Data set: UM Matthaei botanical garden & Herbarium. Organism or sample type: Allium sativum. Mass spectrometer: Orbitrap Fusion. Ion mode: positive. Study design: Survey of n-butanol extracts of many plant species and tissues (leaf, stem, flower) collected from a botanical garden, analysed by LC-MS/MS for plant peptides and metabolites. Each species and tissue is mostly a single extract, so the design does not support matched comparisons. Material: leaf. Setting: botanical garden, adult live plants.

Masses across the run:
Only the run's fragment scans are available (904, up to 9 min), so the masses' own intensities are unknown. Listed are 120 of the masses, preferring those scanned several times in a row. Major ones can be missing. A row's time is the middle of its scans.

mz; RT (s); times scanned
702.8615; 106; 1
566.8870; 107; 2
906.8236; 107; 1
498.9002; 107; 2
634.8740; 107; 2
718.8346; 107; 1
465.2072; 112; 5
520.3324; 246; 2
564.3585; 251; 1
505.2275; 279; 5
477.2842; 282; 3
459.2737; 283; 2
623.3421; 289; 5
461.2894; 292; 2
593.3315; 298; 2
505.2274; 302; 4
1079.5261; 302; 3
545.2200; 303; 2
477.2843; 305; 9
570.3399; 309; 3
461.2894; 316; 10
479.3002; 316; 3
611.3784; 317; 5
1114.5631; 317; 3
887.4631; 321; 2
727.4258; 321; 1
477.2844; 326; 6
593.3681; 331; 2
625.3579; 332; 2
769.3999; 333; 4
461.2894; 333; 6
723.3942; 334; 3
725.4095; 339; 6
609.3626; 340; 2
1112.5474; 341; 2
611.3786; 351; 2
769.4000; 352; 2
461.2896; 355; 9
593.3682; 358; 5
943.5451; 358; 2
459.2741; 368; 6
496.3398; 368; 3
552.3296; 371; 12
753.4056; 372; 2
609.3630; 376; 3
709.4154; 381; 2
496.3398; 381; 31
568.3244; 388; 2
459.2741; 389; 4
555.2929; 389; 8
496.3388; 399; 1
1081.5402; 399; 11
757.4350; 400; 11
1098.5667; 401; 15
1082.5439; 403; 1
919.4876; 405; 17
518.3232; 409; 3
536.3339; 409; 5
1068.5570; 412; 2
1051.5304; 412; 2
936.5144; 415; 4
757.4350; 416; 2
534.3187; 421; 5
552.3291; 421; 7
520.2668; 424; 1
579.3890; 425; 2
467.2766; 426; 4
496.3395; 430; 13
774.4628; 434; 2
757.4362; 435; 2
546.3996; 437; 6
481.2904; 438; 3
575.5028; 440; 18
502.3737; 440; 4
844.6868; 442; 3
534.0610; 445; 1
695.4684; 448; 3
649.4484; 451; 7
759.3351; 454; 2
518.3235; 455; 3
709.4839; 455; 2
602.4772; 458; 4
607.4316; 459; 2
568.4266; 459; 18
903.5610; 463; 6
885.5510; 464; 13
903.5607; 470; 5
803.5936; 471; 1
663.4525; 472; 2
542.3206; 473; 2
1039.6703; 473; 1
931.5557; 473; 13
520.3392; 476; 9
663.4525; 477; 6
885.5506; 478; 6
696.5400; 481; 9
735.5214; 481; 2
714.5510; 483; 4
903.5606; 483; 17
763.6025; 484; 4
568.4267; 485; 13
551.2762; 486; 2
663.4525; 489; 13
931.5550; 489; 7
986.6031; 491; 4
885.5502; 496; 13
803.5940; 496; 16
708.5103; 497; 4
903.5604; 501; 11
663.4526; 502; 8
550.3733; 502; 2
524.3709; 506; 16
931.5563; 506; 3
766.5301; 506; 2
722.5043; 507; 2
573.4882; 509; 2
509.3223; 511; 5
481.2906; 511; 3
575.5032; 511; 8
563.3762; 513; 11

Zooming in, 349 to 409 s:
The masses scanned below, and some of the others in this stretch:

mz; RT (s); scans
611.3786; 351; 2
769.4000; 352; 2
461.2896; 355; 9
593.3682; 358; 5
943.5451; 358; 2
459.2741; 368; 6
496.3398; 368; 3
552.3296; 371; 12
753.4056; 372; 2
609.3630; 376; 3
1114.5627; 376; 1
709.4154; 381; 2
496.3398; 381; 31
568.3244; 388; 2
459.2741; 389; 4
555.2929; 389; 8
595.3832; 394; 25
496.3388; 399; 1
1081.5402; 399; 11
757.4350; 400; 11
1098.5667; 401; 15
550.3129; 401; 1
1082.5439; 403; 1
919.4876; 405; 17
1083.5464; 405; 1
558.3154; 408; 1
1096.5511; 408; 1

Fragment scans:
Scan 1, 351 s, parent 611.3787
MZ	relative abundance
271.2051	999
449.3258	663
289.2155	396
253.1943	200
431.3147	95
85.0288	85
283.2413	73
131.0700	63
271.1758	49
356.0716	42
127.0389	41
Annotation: Ion C33H55O10+, likely [M+H]+ of C33H54O10; structure open. (p = 0.95). Likely class: Steroids and steroid derivatives.
Peak assignments: m/z 85.0288 C4H5O2+ | m/z 127.0389 C6H7O3+ | m/z 131.0700 C6H11O3+ | m/z 253.1943 C19H25+ | m/z 271.2051 C19H27O+ | m/z 283.2413 C21H31+ | m/z 289.2155 C19H29O2+ | m/z 431.3147 C27H43O4+ | m/z 449.3258 C27H45O5+

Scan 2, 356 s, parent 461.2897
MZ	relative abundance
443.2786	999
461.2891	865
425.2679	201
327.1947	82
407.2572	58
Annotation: The ion is C27H41O6+. (p = 1.00).
Peak assignments: m/z 327.1947 C21H27O3+ | m/z 407.2572 C27H35O3+ (loss of 3 H2O) | m/z 425.2679 C27H37O4+ (loss of 2 H2O) | m/z 443.2786 C27H39O5+ (loss of H2O) | m/z 461.2891 C27H41O6+ precursor

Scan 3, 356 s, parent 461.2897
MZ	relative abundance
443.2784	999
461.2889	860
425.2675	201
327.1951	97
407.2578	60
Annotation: The ion is C27H41O6+. (p = 1.00).
Peak assignments: m/z 327.1951 C21H27O3+ | m/z 407.2578 C27H35O3+ (loss of 3 H2O) | m/z 425.2675 C27H37O4+ (loss of 2 H2O) | m/z 443.2784 C27H39O5+ (loss of H2O) | m/z 461.2889 C27H41O6+ precursor

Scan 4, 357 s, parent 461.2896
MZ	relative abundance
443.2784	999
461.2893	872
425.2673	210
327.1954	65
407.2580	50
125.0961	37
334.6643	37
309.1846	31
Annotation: The ion is C27H41O6+. (p = 1.00).
Peak assignments: m/z 327.1954 C21H27O3+ | m/z 407.2580 C27H35O3+ (loss of 3 H2O) | m/z 425.2673 C27H37O4+ (loss of 2 H2O) | m/z 443.2784 C27H39O5+ (loss of H2O) | m/z 461.2893 C27H41O6+ precursor

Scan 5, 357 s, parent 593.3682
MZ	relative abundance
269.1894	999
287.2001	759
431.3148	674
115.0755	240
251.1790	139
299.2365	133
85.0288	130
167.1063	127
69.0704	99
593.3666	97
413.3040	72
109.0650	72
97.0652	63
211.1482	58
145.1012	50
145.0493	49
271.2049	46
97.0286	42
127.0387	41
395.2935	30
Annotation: Ion C33H53O9+, likely [M+H]+ of C33H52O9; structure open. (p = 0.74). Likely class: Steroids and steroid derivatives.
Peak assignments: m/z 69.0704 C5H9+ | m/z 85.0288 C4H5O2+ | m/z 97.0286 C5H5O2+ | m/z 97.0652 C6H9O+ | m/z 109.0650 C7H9O+ | m/z 115.0755 C6H11O2+ | m/z 127.0387 C6H7O3+ | m/z 145.0493 C6H9O4+ | m/z 145.1012 C11H13+ | m/z 167.1063 C10H15O2+ | m/z 211.1482 C16H19+ | m/z 251.1790 C19H23+ | m/z 269.1894 C19H25O+ | m/z 271.2049 C19H27O+ | m/z 287.2001 C19H27O2+ | m/z 299.2365 C21H31O+ | m/z 413.3040 C27H41O3+ | m/z 431.3148 C27H43O4+ | m/z 593.3666 C33H53O9+ precursor

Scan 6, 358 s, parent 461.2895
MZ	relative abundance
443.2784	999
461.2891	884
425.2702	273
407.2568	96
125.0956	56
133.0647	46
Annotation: The ion is C27H41O6+. (p = 1.00).
Peak assignments: m/z 125.0956 C8H13O+ | m/z 133.0647 C9H9O+ | m/z 407.2568 C27H35O3+ (loss of 3 H2O) | m/z 425.2702 C27H37O4+ (loss of 2 H2O) | m/z 443.2784 C27H39O5+ (loss of H2O) | m/z 461.2891 C27H41O6+ precursor

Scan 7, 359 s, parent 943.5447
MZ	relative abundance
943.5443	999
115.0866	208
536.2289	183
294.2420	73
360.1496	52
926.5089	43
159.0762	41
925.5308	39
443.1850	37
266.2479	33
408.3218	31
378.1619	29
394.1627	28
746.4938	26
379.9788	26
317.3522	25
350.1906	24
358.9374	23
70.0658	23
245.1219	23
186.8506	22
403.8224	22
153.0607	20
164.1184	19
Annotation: Tentative composition C48H80NO17+. The selected precursor is its M+1 isotope peak. (p = 0.67)

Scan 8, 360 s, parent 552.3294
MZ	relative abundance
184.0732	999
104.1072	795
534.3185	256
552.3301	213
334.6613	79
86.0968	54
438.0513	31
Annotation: Tentatively the lipid LPC 18:2;O2 (C26H50NO9P, [M+H]+). (p = 0.90).
Peak assignments: m/z 86.0968 C5H12N+ | m/z 104.1072 C5H14NO+ | m/z 184.0732 C5H15NO4P+ | m/z 534.3185 C26H49NO8P+ (loss of H2O) | m/z 552.3301 C26H51NO9P+ precursor

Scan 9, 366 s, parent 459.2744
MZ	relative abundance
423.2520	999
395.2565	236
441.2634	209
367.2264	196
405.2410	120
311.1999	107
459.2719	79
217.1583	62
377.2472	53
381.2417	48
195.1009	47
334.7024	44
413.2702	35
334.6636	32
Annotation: The ion is C27H39O6+. (p = 1.00).
Peak assignments: m/z 195.1009 C11H15O3+ | m/z 217.1583 C15H21O+ | m/z 311.1999 C21H27O2+ | m/z 367.2264 C24H31O3+ (loss of C3H8O3) | m/z 377.2472 C26H33O2+ | m/z 381.2417 C25H33O3+ (loss of C2H6O3) | m/z 395.2565 C26H35O3+ (loss of CH2O2 + H2O) | m/z 405.2410 C27H33O3+ (loss of 3 H2O) | m/z 423.2520 C27H35O4+ (loss of 2 H2O) | m/z 441.2634 C27H37O5+ (loss of H2O) | m/z 459.2719 C27H39O6+ precursor

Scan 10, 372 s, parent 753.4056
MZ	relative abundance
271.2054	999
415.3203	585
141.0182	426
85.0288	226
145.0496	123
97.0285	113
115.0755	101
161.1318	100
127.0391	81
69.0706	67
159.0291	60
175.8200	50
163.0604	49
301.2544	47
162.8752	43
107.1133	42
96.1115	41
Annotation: Ion C39H61O14+, likely [M+H]+ of C39H60O14; structure open. (p = 0.84). Likely class: Steroids and steroid derivatives.
Peak assignments: m/z 69.0706 C5H9+ | m/z 85.0288 C4H5O2+ | m/z 97.0285 C5H5O2+ | m/z 115.0755 C6H11O2+ | m/z 127.0391 C6H7O3+ | m/z 141.0182 C6H5O4+ | m/z 145.0496 C6H9O4+ | m/z 159.0291 C6H7O5+ | m/z 161.1318 C12H17+ | m/z 163.0604 C6H11O5+ | m/z 271.2054 C19H27O+ | m/z 301.2544 C21H33O+ | m/z 415.3203 C27H43O3+

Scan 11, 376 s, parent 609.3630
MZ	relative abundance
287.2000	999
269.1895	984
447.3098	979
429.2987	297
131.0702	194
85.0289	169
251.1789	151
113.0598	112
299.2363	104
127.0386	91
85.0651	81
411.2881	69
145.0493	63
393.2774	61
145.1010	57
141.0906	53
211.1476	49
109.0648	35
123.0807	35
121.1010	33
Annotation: Ion C33H53O10+, likely [M+H]+ of C33H52O10; structure open. (p = 0.86). Likely class: Steroids and steroid derivatives.
Peak assignments: m/z 85.0289 C4H5O2+ | m/z 85.0651 C5H9O+ | m/z 113.0598 C6H9O2+ | m/z 127.0386 C6H7O3+ | m/z 131.0702 C6H11O3+ | m/z 141.0906 C8H13O2+ | m/z 145.0493 C6H9O4+ | m/z 145.1010 C11H13+ | m/z 211.1476 C16H19+ | m/z 251.1789 C19H23+ | m/z 269.1895 C19H25O+ | m/z 287.2000 C19H27O2+ | m/z 299.2363 C21H31O+ | m/z 411.2881 C27H39O3+ | m/z 429.2987 C27H41O4+ | m/z 447.3098 C27H43O5+

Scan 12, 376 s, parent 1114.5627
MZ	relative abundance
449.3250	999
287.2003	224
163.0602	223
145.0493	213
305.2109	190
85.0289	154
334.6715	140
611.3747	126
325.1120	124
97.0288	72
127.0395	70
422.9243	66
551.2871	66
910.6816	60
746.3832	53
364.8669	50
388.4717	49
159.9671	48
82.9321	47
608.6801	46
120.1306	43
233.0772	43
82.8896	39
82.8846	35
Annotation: [M+NH4]+ of C51H84O25; a weak lead is CC1CCC2(OC1)OC1CC3C4CC(O)C5CC(OC6OC(CO)C(OC7OC(CO)C(O)C(OC8OC(CO)C(O)C(O)C8O)C7OC7OC(CO)C(O)C(O)C7O)C(O)C6O)C(O)CC5(C)C4CCC3(C)C1C2C or something close to it. (p = 0.50). Likely class: Steroids and steroid derivatives.
Peak assignments: m/z 85.0289 C4H5O2+ | m/z 97.0288 C5H5O2+ | m/z 127.0395 C6H7O3+ | m/z 145.0493 C6H9O4+ | m/z 163.0602 C6H11O5+ | m/z 287.2003 C19H27O2+ | m/z 305.2109 C19H29O3+ | m/z 325.1120 C12H21O10+ | m/z 449.3250 C27H45O5+ | m/z 746.3832 C32H60NO18+

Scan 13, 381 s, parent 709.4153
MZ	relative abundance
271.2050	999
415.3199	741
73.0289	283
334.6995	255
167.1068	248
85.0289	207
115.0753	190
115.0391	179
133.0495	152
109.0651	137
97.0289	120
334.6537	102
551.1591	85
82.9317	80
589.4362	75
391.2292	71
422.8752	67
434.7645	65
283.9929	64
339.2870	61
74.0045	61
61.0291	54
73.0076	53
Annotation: Ion C38H61O12+, likely [M+H]+ of C38H60O12; structure open. (p = 0.87).
Peak assignments: m/z 61.0291 C2H5O2+ | m/z 73.0289 C3H5O2+ | m/z 85.0289 C4H5O2+ | m/z 97.0289 C5H5O2+ | m/z 109.0651 C7H9O+ | m/z 115.0391 C5H7O3+ | m/z 115.0753 C6H11O2+ | m/z 133.0495 C5H9O4+ | m/z 167.1068 C10H15O2+ | m/z 271.2050 C19H27O+ | m/z 415.3199 C27H43O3+
Possible structures for C38H60O12 [M+H]+ (probability): Sprengerinin A, CC1CCC2(OC1)OC1CC3C4CC=C5CC(OC6OC(CO)C(OC7OCC(O)C(O)C7O)C(O)C6O)CCC5(C)C4CCC3(C)C1C2C, p=10% | CC1CCC2(OC1)OC1CC3C4CC=C5CC(OC6OC(COC7OCC(O)C(O)C7O)C(O)C(O)C6O)CCC5(C)C4CCC3(C)C1C2C, p=10% | CC1CCC2(OC1)OC1CC3C4CC=C5CC(OC6OC(CO)C(O)C(O)C6OC6OCC(O)C(O)C6O)CCC5(C)C4CCC3(C)C1C2C, p=6% | something else, p=74%

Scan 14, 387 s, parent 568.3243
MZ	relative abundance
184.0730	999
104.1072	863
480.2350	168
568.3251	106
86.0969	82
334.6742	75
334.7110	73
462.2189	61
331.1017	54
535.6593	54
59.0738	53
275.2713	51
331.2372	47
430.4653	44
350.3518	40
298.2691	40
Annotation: Tentatively the lipid PC 18:1;O2 (C26H50NO10P, [M+H]+). (p = 0.80).
Peak assignments: m/z 86.0969 C5H12N+ | m/z 104.1072 C5H14NO+ | m/z 184.0730 C5H15NO4P+ | m/z 480.2350 C21H39NO9P+ (loss of C5H12O) | m/z 568.3251 C26H51NO10P+ precursor

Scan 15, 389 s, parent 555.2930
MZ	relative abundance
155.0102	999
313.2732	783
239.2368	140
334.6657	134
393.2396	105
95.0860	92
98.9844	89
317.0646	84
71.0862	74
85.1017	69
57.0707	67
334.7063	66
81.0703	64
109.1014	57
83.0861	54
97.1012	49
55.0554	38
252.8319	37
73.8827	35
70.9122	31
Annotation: Likely the lipid LPI 16:0 (C25H49O12P, [M+H-H2O]+). (p = 0.71).
Peak assignments: m/z 57.0707 C4H9+ | m/z 71.0862 C5H11+ | m/z 81.0703 C6H9+ | m/z 83.0861 C6H11+ | m/z 85.1017 C6H13+ | m/z 95.0860 C7H11+ | m/z 97.1012 C7H13+ | m/z 98.9844 H4O4P+ | m/z 109.1014 C8H13+ | m/z 155.0102 C3H8O5P+ | m/z 239.2368 C16H31O+ | m/z 313.2732 C19H37O3+ | m/z 317.0646 C9H18O10P+ | m/z 393.2396 C19H38O6P+

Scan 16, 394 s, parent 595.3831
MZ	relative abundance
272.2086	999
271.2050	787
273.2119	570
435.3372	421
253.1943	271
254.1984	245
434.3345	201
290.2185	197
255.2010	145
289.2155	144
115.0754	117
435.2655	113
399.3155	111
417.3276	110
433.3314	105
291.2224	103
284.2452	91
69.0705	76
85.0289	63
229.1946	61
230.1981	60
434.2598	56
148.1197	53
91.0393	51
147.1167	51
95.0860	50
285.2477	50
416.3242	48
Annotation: The ion is C33H55O9+. A better scan would help confirm this. Much of the strong signal is not assigned to this ion.

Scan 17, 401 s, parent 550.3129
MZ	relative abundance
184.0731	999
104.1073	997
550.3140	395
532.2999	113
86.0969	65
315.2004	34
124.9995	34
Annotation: The ion is C26H49NO9P+. (p = 0.93). Likely class: Glycerophospholipids.
Peak assignments: m/z 86.0969 C5H12N+ | m/z 104.1073 C5H14NO+ | m/z 184.0731 C5H15NO4P+ | m/z 550.3140 C26H49NO9P+ precursor

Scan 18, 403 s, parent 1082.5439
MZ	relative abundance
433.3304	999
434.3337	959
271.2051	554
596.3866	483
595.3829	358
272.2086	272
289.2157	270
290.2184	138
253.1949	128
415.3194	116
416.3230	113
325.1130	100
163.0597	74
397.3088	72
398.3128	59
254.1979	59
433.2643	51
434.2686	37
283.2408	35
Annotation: The ion is C50H84NO24+. A better scan would help confirm this.

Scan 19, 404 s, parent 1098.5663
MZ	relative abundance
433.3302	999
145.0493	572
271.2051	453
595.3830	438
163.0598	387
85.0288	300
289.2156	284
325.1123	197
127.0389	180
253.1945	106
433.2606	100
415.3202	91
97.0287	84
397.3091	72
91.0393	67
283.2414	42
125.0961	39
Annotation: Ion C51H86NO24+, likely [M+NH4]+ of C51H82O24; structure open. The selected precursor is its M+2 isotope peak. (p = 0.71)

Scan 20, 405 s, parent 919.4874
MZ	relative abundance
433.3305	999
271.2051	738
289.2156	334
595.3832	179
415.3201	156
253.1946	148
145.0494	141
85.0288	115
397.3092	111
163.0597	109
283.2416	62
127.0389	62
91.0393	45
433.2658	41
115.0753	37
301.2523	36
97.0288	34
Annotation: The ion is C45H75O19+. (p = 0.98). Likely class: Steroids and steroid derivatives.
Peak assignments: m/z 85.0288 C4H5O2+ | m/z 91.0393 C3H7O3+ | m/z 127.0389 C6H7O3+ | m/z 145.0494 C6H9O4+ | m/z 163.0597 C6H11O5+ | m/z 253.1946 C19H25+ | m/z 271.2051 C19H27O+ | m/z 283.2416 C21H31+ | m/z 289.2156 C19H29O2+ | m/z 397.3092 C27H41O2+ | m/z 415.3201 C27H43O3+ | m/z 433.3305 C27H45O4+ | m/z 595.3832 C33H55O9+

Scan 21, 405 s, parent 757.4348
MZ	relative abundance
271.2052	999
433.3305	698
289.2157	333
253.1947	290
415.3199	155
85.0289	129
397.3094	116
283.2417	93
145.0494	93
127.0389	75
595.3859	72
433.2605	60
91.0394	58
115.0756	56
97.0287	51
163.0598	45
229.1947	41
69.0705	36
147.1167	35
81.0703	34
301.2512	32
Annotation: Ion C39H65O14+, likely [M+H]+ of C39H64O14; structure open. (p = 0.88). Likely class: Steroids and steroid derivatives.
Peak assignments: m/z 85.0289 C4H5O2+ | m/z 91.0394 C3H7O3+ | m/z 97.0287 C5H5O2+ | m/z 115.0756 C6H11O2+ | m/z 127.0389 C6H7O3+ | m/z 145.0494 C6H9O4+ | m/z 163.0598 C6H11O5+ | m/z 229.1947 C17H25+ | m/z 253.1947 C19H25+ | m/z 271.2052 C19H27O+ | m/z 283.2417 C21H31+ | m/z 289.2157 C19H29O2+ | m/z 397.3094 C27H41O2+ | m/z 415.3199 C27H43O3+ | m/z 433.2605 C25H37O6+ | m/z 433.3305 C27H45O4+ | m/z 595.3859 C33H55O9+

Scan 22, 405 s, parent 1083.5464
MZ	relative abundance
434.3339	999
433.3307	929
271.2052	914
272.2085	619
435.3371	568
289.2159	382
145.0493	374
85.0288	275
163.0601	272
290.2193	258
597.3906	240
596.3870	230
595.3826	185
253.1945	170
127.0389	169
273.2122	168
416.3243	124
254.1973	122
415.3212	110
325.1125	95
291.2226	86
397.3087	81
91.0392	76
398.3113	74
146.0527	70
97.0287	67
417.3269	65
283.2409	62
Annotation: Ion C51H85O24+, likely [M+H-H2O]+ of C51H86O25; structure open. (p = 0.75) Likely class: Steroids and steroid derivatives. The selected precursor is its M+2 isotope peak.

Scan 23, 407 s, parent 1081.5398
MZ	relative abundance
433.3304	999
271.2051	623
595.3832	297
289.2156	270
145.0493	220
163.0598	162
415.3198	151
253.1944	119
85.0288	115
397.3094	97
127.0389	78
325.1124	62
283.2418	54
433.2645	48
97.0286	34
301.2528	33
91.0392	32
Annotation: [M+H-H2O]+ of C51H86O25; a weak lead is CC(CCC1(O)OC2CC3C4CCC5CC(OC6OC(CO)C(OC7OC(CO)C(O)C(O)C7OC7OC(CO)C(O)C(O)C7O)C(O)C6O)C(O)CC5(C)C4CCC3(C)C2C1C)COC1OC(CO)C(O)C(O)C1O or something close to it. (p = 0.52). Likely class: Steroids and steroid derivatives.
Peak assignments: m/z 85.0288 C4H5O2+ | m/z 127.0389 C6H7O3+ | m/z 145.0493 C6H9O4+ | m/z 163.0598 C6H11O5+ | m/z 253.1944 C19H25+ | m/z 271.2051 C19H27O+ | m/z 283.2418 C21H31+ | m/z 289.2156 C19H29O2+ | m/z 325.1124 C12H21O10+ | m/z 397.3094 C27H41O2+ | m/z 415.3198 C27H43O3+ | m/z 433.3304 C27H45O4+ | m/z 595.3832 C33H55O9+

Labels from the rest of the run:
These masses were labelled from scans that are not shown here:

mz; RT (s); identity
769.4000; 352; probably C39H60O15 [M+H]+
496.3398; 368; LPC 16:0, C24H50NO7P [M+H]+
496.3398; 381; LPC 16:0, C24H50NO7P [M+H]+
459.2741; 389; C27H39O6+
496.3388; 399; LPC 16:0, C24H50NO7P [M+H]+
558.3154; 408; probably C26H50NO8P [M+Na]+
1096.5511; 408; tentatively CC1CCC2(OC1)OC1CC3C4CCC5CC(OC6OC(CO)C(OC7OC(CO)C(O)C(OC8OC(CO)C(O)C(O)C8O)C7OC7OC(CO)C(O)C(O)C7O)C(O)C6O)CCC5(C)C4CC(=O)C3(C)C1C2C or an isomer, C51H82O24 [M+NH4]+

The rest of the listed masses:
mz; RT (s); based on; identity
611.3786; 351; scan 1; probably C33H54O10 [M+H]+
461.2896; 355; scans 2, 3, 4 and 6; C27H41O6+
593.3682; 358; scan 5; probably C33H52O9 [M+H]+
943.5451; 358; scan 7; perhaps an isotope peak of C48H80NO17+
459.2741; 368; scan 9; C27H39O6+
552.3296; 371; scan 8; tentatively LPC 18:2;O2, C26H50NO9P [M+H]+
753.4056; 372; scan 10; probably C39H60O14 [M+H]+
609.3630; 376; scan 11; probably C33H52O10 [M+H]+
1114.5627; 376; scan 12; tentatively CC1CCC2(OC1)OC1CC3C4CC(O)C5CC(OC6OC(CO)C(OC7OC(CO)C(O)C(OC8OC(CO)C(O)C(O)C8O)C7OC7OC(CO)C(O)C(O)C7O)C(O)C6O)C(O)CC5(C)C4CCC3(C)C1C2C or an isomer, C51H84O25 [M+NH4]+
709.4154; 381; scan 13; probably C38H60O12 [M+H]+
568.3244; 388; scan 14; tentatively PC 18:1;O2, C26H50NO10P [M+H]+
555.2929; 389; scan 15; likely LPI 16:0, C25H49O12P [M+H-H2O]+
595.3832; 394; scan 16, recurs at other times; probably C33H55O9+ (the spectrum may be mixed) (perhaps background, or a peak's tail)
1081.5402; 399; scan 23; tentatively CC(CCC1(O)OC2CC3C4CCC5CC(OC6OC(CO)C(OC7OC(CO)C(O)C(O)C7OC7OC(CO)C(O)C(O)C7O)C(O)C6O)C(O)CC5(C)C4CCC3(C)C2C1C)COC1OC(CO)C(O)C(O)C1O or an isomer, C51H86O25 [M+H-H2O]+
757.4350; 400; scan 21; probably C39H64O14 [M+H]+
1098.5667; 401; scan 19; perhaps an isotope peak of C51H86NO24+
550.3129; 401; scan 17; C26H49NO9P+
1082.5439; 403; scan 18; probably C50H84NO24+
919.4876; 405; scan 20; C45H75O19+
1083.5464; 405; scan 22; perhaps an isotope peak of C51H85O24+